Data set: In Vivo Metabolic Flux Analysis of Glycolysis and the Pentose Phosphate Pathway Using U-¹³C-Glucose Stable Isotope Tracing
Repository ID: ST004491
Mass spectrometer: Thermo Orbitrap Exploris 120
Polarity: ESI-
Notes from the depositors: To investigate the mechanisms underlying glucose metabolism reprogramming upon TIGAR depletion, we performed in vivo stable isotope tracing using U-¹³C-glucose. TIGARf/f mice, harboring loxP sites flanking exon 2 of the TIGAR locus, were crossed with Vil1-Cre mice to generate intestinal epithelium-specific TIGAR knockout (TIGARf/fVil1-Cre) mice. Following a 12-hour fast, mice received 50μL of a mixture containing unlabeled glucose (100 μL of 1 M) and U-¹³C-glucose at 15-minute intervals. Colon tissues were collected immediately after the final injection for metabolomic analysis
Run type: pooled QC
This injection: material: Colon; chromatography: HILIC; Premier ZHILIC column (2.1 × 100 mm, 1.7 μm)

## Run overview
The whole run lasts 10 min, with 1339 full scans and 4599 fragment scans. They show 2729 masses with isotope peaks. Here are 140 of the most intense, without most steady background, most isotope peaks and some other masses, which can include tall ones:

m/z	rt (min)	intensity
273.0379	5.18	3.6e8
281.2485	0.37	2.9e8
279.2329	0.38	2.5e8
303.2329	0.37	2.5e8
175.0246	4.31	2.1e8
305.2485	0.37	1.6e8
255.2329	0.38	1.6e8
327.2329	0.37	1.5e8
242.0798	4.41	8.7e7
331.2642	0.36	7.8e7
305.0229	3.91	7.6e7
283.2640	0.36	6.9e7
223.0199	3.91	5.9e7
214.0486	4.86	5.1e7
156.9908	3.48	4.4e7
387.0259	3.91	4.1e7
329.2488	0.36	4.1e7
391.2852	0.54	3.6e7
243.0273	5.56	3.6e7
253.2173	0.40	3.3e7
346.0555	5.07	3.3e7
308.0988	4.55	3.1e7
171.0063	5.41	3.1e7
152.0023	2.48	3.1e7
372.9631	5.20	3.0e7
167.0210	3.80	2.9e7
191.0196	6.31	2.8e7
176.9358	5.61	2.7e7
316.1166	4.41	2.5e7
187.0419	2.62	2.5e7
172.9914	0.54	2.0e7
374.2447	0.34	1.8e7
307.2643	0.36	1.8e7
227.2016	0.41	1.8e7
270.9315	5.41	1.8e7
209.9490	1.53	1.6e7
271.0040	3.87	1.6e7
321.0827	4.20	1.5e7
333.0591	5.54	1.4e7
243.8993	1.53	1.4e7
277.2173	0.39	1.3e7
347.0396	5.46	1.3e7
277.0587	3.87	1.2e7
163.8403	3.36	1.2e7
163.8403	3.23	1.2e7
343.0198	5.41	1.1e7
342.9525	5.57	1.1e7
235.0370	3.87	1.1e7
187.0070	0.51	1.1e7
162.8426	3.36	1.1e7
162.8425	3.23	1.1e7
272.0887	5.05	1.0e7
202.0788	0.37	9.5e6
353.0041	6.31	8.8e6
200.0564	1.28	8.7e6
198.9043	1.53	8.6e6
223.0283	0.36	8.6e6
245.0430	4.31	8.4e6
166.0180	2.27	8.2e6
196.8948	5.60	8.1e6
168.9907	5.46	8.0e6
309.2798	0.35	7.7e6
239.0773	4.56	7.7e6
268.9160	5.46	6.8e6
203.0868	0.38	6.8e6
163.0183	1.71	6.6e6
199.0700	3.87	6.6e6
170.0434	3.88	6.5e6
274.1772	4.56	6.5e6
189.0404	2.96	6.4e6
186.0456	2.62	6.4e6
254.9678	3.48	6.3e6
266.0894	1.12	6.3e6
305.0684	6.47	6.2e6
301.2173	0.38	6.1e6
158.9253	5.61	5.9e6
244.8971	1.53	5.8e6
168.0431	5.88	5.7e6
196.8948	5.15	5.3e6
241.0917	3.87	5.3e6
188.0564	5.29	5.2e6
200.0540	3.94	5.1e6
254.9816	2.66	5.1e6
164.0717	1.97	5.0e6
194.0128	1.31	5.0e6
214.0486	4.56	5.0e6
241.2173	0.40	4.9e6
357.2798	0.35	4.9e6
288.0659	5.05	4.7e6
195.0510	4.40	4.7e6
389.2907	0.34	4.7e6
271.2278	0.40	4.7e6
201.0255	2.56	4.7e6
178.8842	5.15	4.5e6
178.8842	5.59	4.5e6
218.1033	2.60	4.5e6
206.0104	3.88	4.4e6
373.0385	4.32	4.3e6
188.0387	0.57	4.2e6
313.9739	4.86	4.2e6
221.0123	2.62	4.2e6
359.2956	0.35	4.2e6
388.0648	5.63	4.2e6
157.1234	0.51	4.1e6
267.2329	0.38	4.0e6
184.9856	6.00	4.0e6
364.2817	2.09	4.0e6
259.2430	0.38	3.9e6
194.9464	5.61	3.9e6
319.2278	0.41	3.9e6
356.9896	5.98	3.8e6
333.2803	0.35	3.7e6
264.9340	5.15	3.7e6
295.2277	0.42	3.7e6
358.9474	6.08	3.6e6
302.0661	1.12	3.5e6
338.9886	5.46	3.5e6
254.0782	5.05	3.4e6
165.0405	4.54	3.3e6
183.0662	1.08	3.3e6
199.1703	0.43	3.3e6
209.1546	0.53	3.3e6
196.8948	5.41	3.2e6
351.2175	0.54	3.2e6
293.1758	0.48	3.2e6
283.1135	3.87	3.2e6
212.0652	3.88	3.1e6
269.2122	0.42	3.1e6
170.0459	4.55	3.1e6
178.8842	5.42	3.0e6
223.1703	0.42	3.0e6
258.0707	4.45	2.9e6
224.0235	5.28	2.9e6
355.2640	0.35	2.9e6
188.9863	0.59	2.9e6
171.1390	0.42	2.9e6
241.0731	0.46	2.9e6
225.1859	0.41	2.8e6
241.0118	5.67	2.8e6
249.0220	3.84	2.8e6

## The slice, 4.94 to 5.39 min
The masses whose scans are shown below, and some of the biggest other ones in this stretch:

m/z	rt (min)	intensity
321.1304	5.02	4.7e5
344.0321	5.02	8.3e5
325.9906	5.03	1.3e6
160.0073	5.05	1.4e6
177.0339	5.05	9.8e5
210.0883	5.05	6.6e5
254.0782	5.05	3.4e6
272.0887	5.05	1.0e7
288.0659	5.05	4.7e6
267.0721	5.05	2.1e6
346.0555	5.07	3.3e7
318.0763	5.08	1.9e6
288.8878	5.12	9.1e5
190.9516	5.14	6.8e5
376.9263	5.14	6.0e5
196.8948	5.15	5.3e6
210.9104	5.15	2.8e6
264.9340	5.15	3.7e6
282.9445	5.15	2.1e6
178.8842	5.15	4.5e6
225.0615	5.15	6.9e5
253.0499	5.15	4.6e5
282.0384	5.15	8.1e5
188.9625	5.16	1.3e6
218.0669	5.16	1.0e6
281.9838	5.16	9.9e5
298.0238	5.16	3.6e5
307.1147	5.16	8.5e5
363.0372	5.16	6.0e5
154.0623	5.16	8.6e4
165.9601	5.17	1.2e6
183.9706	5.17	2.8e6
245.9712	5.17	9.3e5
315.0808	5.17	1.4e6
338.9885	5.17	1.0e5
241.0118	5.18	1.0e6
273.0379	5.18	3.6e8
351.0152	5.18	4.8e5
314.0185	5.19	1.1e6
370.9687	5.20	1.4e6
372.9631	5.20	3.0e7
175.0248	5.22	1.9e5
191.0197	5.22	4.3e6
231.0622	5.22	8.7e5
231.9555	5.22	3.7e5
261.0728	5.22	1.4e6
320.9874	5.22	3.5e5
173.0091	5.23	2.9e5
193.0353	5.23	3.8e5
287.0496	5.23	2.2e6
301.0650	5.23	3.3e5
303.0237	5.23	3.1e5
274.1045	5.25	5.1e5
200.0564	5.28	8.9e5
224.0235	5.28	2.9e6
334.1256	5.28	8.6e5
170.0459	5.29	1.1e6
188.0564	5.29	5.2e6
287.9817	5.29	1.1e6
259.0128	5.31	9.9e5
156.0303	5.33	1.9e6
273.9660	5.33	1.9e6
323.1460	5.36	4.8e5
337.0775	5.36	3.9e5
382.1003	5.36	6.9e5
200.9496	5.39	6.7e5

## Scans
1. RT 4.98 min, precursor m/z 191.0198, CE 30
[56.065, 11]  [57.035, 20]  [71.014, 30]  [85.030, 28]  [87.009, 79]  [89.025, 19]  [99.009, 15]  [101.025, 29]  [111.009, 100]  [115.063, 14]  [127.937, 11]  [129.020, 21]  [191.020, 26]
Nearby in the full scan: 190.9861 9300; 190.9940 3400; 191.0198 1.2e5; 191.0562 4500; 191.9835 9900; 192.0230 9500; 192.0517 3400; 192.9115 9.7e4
Ion C6H7O7-, likely [M-H]- of C6H8O7; structure open.
Structure candidates for C6H8O7 [M-H]-, most likely first:
- O=C(O)C(=O)C(=O)C(O)C(O)CO, p=0.38
- something else, p=0.62
Annotated peaks:
- 57.035: C3H5O-
- 71.014: C3H3O2-
- 85.030: C4H5O2-
- 87.009: C3H3O3-
- 89.025: C3H5O3-
- 99.009: C4H3O3- (loss of C2H4O4)
- 101.025: C4H5O3- (loss of C2H2O4)
- 111.009: C5H3O3- (loss of CH4O4)
- 129.020: C5H5O4- (loss of CH2O3)
- 191.020: C6H7O7- precursor

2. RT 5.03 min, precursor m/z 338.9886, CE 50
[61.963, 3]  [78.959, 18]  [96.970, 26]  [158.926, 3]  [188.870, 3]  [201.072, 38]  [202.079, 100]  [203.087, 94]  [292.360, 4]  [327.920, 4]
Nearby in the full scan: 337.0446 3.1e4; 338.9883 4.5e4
Best ion formula, uncertain: C6H13O12P2-. Some main peaks are unassigned, so the spectrum may be mixed.

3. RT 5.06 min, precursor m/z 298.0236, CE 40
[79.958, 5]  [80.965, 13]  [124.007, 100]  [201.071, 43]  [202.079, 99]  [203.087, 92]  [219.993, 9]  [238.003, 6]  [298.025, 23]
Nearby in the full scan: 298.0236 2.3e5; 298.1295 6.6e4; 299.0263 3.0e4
Likely calcium adduct ion: CaC10H12NO7-.

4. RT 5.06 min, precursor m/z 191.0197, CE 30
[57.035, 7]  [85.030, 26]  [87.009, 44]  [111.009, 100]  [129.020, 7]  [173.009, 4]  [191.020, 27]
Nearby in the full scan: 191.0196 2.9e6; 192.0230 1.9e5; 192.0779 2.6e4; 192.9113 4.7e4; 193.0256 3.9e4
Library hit: Citric acid; C6H8O7; [M-H]-; O=C(O)CC(O)(CC(=O)O)C(=O)O.
Annotated peaks:
- 57.035: C3H5O-
- 85.030: C4H5O2-
- 87.009: C3H3O3-
- 111.009: C5H3O3- (loss of CH4O4)
- 129.020: C5H5O4- (loss of CH2O3)
- 173.009: C6H5O6- (loss of H2O)
- 191.020: C6H7O7- precursor

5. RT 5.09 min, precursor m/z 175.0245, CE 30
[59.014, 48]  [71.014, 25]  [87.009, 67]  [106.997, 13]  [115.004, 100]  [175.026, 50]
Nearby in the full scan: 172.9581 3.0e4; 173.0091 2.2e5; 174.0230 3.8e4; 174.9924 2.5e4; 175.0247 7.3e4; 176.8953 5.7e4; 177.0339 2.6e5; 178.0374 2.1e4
The ion is C6H7O6-.
Annotated peaks:
- 59.014: C2H3O2-
- 71.014: C3H3O2-
- 87.009: C3H3O3- (loss of C3H4O3)
- 115.004: C4H3O4- (loss of C2H4O2)
- 175.026: C6H7O6- precursor

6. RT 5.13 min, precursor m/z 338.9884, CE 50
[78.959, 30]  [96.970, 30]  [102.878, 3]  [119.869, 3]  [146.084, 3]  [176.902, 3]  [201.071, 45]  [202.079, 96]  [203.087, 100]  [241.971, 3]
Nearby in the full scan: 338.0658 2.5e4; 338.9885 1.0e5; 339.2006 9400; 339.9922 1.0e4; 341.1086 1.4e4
Best ion formula, uncertain: C6H13O12P2-. Some main peaks are unassigned, so the spectrum may be mixed.

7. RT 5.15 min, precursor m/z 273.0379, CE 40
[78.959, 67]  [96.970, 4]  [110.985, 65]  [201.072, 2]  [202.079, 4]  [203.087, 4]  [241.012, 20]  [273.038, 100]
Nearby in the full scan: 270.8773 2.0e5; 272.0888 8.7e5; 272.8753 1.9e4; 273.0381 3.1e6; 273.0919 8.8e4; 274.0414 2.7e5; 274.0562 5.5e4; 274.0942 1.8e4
Ion C7H14O9P-, likely [M-H]- of C7H15O9P; structure open.
Structure candidates for C7H15O9P [M-H]-, most likely first:
- COP(=O)(O)OC1C(O)C(O)C(O)C(O)C1O, p=0.47
- COP(=O)(O)OC1OC(CO)C(O)C(O)C1O, p=0.13
- COP(=O)(O)OCC1OC(O)C(O)C(O)C1O, p=0.04
- something else, p=0.36
Annotated peaks:
- 78.959: O3P-
- 96.970: H2O4P-
- 110.985: CH4O4P-
- 241.012: C6H10O8P- (loss of CH4O)
- 273.038: C7H14O9P- precursor

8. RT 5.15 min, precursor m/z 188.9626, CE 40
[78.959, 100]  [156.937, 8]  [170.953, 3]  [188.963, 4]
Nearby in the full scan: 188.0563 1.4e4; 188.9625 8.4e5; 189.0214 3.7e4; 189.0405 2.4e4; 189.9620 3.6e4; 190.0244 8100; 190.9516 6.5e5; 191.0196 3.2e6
Best ion formula, uncertain: C2H6O6PS-.
Structure candidates for C2H7O6PS [M-H]-, most likely first:
- methoxysulfonylmethylphosphonic acid, COS(=O)(=O)CP(=O)(O)O, p=0.18
- COP(=O)(O)CS(=O)(=O)O (in silico), p=0.06
- something else, p=0.76
Annotated peaks:
- 78.959: O3P-
- 156.937: CH2O5PS- (loss of CH4O)
- 188.963: C2H6O6PS- precursor

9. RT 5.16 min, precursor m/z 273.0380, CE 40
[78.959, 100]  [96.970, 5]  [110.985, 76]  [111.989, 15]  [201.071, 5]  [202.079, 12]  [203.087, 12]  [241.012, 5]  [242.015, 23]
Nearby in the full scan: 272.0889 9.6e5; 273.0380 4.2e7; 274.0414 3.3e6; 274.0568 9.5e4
Ion C7H14O9P-, likely [M-H]- of C7H15O9P; structure open.
Structure candidates for C7H15O9P [M-H]-, most likely first:
- COP(=O)(O)OC1C(O)C(O)C(O)C(O)C1O, p=0.43
- COP(=O)(O)OC1OC(CO)C(O)C(O)C1O, p=0.24
- COP(=O)(O)OCC1OC(O)C(O)C(O)C1O, p=0.05
- COC1OC(COP(=O)(O)O)C(O)C(O)C1O, p=0.05
- something else, p=0.23
Annotated peaks:
- 78.959: O3P-
- 96.970: H2O4P-
- 110.985: CH4O4P-
- 241.012: C6H10O8P- (loss of CH4O)

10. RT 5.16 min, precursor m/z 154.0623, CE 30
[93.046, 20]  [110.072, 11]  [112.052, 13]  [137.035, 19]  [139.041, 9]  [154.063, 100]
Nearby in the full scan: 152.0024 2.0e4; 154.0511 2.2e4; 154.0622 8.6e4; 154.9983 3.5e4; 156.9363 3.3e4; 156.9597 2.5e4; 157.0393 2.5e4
The ion is C6H8N3O2-.
Annotated peaks:
- 93.046: C5H5N2- (loss of CH3NO2)
- 110.072: C5H8N3- (loss of CO2)
- 112.052: C4H6N3O- (loss of C2H2O)
- 137.035: C6H5N2O2- (loss of NH3)
- 154.063: C6H8N3O2- precursor

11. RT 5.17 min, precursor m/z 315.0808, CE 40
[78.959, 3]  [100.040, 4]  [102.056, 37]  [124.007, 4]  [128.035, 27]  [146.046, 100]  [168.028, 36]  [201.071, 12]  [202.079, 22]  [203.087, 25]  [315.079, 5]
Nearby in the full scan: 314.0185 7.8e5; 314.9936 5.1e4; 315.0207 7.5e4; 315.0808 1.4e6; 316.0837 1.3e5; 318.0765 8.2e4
By mass alone: 146.046 C5H8NO4-, 128.035 C5H6NO3-, 102.056 C4H8NO2-.

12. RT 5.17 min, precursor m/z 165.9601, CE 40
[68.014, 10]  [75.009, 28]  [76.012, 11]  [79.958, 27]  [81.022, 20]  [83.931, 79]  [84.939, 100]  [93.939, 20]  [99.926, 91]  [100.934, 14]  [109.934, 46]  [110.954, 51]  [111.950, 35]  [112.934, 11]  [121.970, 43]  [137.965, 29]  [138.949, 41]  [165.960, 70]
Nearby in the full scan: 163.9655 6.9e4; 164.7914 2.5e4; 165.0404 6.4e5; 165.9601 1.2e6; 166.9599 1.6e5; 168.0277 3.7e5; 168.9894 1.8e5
Reads as inorganic or metal-containing ion.

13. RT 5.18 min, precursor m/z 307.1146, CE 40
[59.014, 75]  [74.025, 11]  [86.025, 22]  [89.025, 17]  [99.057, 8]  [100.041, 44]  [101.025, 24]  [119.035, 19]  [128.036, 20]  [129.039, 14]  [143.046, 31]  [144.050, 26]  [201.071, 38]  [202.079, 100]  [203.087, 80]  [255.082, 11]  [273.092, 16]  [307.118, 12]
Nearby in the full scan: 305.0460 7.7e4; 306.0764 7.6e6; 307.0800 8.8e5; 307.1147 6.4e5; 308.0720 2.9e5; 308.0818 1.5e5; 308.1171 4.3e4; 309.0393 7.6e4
Best ion formula, uncertain: C11H19N2O8-. The spectrum may be mixed.

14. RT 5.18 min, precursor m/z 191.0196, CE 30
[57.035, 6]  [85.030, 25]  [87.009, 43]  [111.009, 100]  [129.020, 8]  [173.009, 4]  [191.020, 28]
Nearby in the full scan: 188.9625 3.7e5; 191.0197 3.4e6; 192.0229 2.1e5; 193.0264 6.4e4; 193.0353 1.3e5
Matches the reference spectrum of Citric acid. Formula C6H8O7, ion [M-H]-, structure O=C(O)CC(O)(CC(=O)O)C(=O)O.
Annotated peaks:
- 57.035: C3H5O-
- 85.030: C4H5O2-
- 87.009: C3H3O3-
- 111.009: C5H3O3- (loss of CH4O4)
- 129.020: C5H5O4- (loss of CH2O3)
- 173.009: C6H5O6- (loss of H2O)
- 191.020: C6H7O7- precursor

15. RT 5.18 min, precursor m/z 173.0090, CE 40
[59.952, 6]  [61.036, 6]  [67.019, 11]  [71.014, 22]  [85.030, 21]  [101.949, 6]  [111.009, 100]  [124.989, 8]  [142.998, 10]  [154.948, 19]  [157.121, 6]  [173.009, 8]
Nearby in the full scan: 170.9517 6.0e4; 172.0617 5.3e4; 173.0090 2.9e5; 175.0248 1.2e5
Ion C6H5O6-, likely [M-H]- of C6H6O6; structure open.
Annotated peaks:
- 67.019: C4H3O-
- 71.014: C3H3O2-
- 85.030: C4H5O2- (loss of C2O4)
- 111.009: C5H3O3- (loss of CH2O3)
- 142.998: C5H3O5- (loss of CH2O)
- 173.009: C6H5O6- precursor

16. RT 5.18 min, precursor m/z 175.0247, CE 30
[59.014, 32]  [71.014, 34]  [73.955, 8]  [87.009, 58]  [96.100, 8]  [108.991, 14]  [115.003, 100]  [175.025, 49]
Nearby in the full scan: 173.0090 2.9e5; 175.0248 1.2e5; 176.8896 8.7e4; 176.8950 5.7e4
The ion is C6H7O6-. Class: Dihydrofurans.
Annotated peaks:
- 59.014: C2H3O2-
- 71.014: C3H3O2-
- 87.009: C3H3O3- (loss of C3H4O3)
- 115.003: C4H3O4- (loss of C2H4O2)
- 175.025: C6H7O6- precursor

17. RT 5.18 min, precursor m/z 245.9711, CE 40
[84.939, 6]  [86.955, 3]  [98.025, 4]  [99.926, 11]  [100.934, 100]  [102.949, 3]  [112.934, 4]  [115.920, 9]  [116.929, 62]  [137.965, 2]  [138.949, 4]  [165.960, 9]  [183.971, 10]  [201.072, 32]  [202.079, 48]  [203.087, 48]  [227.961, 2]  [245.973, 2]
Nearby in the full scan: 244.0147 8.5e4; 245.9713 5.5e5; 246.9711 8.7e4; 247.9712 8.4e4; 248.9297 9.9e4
Reads as inorganic or metal-containing ion.

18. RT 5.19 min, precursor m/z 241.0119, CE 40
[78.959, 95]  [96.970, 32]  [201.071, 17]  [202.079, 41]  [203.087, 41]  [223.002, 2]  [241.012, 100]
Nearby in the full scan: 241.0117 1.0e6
Comes out with scan 7, which has this ion among its fragments, so it may be a piece formed before the scan. Going by this scan only: Ion C6H10O8P-, likely [M-H]- of C6H11O8P; structure open.
Structure candidates for C6H11O8P [M-H]-, most likely first:
- O=P1(O)OC2OC(C(O)CO)C(O)C2O1, p=0.17
- Inositol cyclic phosphate, O=P1(O)OC2C(O)C(O)C(O)C(O)C2O1, p=0.12
- O=P1(O)OCC2OC(O)C(O)C(O)C2O1, p=0.04
- something else, p=0.67
Annotated peaks:
- 78.959: O3P-
- 96.970: H2O4P-
- 241.012: C6H10O8P- precursor

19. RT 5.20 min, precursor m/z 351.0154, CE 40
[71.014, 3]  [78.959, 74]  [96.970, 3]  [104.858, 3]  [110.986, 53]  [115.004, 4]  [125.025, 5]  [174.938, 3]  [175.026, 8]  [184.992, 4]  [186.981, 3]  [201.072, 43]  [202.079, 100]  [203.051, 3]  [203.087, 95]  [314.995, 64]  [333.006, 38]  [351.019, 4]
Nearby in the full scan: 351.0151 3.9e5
Neutral losses: H2O to 333.006, 2 H2O to 314.995.

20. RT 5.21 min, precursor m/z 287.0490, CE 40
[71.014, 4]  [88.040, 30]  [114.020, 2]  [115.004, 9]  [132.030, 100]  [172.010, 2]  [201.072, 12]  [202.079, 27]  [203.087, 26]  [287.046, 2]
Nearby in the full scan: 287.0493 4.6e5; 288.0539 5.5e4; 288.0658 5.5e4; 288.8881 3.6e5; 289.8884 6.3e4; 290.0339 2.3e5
By mass alone: 115.004 C4H3O4-, 88.040 C3H6NO2-.

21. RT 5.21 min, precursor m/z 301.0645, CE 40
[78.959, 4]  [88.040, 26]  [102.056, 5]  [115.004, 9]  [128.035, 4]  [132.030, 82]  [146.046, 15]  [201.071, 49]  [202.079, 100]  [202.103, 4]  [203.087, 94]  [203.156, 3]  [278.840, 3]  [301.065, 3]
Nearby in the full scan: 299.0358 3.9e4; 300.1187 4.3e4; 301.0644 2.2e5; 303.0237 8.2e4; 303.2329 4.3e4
By mass alone: 146.046 C5H8NO4-, 102.056 C4H8NO2-, 88.040 C3H6NO2-.

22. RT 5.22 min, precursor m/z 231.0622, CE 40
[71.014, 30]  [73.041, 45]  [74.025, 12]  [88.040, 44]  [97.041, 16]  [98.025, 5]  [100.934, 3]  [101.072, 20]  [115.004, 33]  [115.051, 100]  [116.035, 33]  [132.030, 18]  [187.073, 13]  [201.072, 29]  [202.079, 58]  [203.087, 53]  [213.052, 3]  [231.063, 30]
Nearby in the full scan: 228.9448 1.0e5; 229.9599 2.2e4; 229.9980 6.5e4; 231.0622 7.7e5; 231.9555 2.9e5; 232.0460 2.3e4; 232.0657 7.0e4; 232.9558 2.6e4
[M-H]- of C8H12N2O6; a weak lead is 2-[(2-acetamidoacetyl)amino]butanedioic acid, CC(=O)NCC(=O)NC(CC(=O)O)C(=O)O or something close to it.
Annotated peaks:
- 71.014: C3H3O2-
- 73.041: C2H5N2O-
- 74.025: C2H4NO2-
- 88.040: C3H6NO2-
- 97.041: C4H5N2O-
- 98.025: C4H4NO2-
- 101.072: C4H9N2O-
- 115.004: C4H3O4-
- 115.051: C4H7N2O2-
- 116.035: C4H6NO3-
- 132.030: C4H6NO4- (loss of C4H5NO2)
- 187.073: C7H11N2O4- (loss of CO2)
- 231.063: C8H11N2O6- precursor

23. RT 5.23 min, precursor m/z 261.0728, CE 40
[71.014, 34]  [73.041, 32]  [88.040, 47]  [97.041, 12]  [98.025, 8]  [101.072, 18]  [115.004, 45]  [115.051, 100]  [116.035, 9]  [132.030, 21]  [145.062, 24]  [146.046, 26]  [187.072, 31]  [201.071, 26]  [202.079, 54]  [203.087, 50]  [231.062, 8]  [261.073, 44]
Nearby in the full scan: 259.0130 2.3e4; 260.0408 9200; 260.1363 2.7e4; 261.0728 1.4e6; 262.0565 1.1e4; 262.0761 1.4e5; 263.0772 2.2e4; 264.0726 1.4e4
Best ion formula, uncertain: C9H13N2O7-.
Annotated peaks:
- 71.014: C3H3O2-
- 73.041: C2H5N2O-
- 88.040: C3H6NO2-
- 97.041: C4H5N2O-
- 98.025: C4H4NO2-
- 101.072: C4H9N2O-
- 115.004: C4H3O4-
- 115.051: C4H7N2O2-
- 116.035: C4H6NO3-
- 132.030: C4H6NO4-
- 145.062: C5H9N2O3-
- 146.046: C5H8NO4-
- 187.072: C7H11N2O4- (loss of C2H2O3)
- 231.062: C8H11N2O6- (loss of CH2O)
- 261.073: C9H13N2O7- precursor

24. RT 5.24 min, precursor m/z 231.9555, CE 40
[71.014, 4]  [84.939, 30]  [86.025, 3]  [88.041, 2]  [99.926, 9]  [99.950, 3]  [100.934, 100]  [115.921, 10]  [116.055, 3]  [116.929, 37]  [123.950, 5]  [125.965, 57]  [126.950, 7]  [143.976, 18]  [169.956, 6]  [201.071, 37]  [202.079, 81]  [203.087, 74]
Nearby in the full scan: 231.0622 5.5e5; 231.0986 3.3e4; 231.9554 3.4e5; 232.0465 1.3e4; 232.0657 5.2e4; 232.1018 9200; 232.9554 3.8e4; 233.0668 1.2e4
Reads as inorganic or metal-containing ion.

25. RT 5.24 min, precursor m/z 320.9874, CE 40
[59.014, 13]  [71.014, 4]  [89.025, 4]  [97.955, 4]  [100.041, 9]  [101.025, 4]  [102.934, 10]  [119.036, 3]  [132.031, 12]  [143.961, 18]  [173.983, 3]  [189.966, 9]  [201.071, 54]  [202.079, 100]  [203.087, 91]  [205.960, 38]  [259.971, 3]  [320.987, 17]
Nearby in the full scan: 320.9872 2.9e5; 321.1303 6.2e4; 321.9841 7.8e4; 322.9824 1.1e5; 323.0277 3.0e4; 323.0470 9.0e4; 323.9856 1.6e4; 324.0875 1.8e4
By mass alone: 100.041 C4H6NO2-, 59.014 C2H3O2-.

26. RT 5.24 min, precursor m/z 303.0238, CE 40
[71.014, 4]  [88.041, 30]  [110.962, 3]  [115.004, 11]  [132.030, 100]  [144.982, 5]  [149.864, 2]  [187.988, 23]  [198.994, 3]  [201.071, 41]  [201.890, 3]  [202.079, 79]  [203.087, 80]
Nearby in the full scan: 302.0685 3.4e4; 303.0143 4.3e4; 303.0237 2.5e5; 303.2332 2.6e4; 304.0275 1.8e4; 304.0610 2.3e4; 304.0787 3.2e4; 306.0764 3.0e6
By mass alone: 115.004 C4H3O4-, 88.041 C3H6NO2-.

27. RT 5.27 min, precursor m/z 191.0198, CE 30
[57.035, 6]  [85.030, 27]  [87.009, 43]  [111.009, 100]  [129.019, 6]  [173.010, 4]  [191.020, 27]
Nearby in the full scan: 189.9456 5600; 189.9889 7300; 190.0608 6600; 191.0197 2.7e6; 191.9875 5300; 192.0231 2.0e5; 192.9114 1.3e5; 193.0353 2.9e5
C6H8O7, seen as [M-H]-. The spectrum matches Citric acid, O=C(O)CC(O)(CC(=O)O)C(=O)O (MSI level 2).
Annotated peaks:
- 57.035: C3H5O-
- 85.030: C4H5O2-
- 87.009: C3H3O3-
- 111.009: C5H3O3- (loss of CH4O4)
- 129.019: C5H5O4- (loss of CH2O3)
- 173.010: C6H5O6- (loss of H2O)
- 191.020: C6H7O7- precursor

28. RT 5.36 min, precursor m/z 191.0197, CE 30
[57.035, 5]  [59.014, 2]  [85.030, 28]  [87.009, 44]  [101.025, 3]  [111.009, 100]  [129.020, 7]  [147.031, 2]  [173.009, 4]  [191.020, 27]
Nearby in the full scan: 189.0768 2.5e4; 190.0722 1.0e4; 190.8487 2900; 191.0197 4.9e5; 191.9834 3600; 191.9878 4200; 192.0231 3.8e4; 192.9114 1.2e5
Level 2: Citric acid | C6H8O7 | [M-H]- | C(=O)(O)CC(O)(CC(=O)O)C(=O)O.
Annotated peaks:
- 57.035: C3H5O-
- 85.030: C4H5O2-
- 87.009: C3H3O3-
- 101.025: C4H5O3- (loss of C2H2O4)
- 111.009: C5H3O3- (loss of CH4O4)
- 129.020: C5H5O4- (loss of CH2O3)
- 147.031: C5H7O5- (loss of CO2)
- 173.009: C6H5O6- (loss of H2O)
- 191.020: C6H7O7- precursor

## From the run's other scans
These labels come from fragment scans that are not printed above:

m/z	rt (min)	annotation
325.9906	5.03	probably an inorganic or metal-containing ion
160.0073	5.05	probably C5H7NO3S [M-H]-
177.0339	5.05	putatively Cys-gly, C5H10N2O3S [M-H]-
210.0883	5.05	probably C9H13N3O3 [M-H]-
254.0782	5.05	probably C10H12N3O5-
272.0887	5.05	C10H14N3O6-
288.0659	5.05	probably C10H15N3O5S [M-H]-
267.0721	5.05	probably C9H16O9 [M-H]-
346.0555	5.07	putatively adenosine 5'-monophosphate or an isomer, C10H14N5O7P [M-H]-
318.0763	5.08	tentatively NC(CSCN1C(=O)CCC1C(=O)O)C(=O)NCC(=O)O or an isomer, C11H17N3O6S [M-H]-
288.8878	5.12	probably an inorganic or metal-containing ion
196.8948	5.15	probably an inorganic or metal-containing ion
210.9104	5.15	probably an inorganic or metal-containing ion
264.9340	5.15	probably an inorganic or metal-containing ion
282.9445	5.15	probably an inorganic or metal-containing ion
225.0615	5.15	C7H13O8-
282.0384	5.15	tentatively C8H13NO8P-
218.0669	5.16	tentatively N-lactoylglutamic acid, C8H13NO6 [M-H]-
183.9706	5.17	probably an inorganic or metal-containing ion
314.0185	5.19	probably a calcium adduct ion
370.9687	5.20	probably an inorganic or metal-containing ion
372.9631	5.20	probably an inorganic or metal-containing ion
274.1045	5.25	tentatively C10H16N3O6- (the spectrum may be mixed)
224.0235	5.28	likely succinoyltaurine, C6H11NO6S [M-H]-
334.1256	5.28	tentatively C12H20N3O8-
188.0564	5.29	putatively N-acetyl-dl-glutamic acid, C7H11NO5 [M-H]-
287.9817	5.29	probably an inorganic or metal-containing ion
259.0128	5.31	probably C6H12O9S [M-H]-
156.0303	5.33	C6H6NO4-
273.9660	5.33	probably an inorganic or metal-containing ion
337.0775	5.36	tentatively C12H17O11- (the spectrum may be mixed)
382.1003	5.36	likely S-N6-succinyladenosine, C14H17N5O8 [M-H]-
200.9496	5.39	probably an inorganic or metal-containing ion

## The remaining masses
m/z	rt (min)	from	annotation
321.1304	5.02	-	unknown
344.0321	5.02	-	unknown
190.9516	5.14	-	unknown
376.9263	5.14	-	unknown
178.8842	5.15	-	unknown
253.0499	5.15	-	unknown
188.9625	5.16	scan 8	tentatively C2H6O6PS-
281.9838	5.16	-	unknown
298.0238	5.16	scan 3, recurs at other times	probably a calcium adduct ion (perhaps background, or a peak's tail)
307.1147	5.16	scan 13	tentatively C11H19N2O8- (the spectrum may be mixed)
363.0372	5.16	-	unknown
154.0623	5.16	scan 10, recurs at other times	C6H8N3O2- (perhaps background, or a peak's tail)
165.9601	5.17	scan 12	probably an inorganic or metal-containing ion
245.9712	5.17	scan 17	probably an inorganic or metal-containing ion
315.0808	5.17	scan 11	unknown
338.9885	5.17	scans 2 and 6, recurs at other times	tentatively C6H13O12P2- (the spectrum may be mixed) (perhaps background, or a peak's tail)
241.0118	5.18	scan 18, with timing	C6H10O8P-, probably an in-source fragment of the molecule that gives 273.0379 (C7H15O9P)
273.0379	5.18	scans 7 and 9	probably C7H15O9P [M-H]-
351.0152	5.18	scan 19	unknown
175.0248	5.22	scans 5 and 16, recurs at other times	C6H7O6- (perhaps background, or a peak's tail)
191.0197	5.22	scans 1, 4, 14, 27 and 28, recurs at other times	putatively Citric acid, C6H8O7 [M-H]- (perhaps background, or a peak's tail)
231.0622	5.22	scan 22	tentatively 2-[(2-acetamidoacetyl)amino]butanedioic acid or an isomer, C8H12N2O6 [M-H]-
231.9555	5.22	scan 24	probably an inorganic or metal-containing ion
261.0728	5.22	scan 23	tentatively C9H13N2O7-
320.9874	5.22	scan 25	unknown
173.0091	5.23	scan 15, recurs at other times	probably C6H6O6 [M-H]- (perhaps background, or a peak's tail)
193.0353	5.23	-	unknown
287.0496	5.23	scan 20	unknown
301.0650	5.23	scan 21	unknown
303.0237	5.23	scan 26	unknown
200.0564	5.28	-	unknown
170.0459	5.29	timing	probably [M-H-H2O]- of the molecule that gives 188.0564 (putatively N-acetyl-dl-glutamic acid)
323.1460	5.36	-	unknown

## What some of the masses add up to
- At 5.18 min, 2 masses probably come from one molecule, C7H15O9P: 273.0379 [M-H]- and 241.0118 fragment.
- At 5.29 min, 2 masses probably come from one molecule, putatively N-acetyl-dl-glutamic acid (C7H11NO5): 188.0564 [M-H]- and 170.0459 [M-H-H2O]-.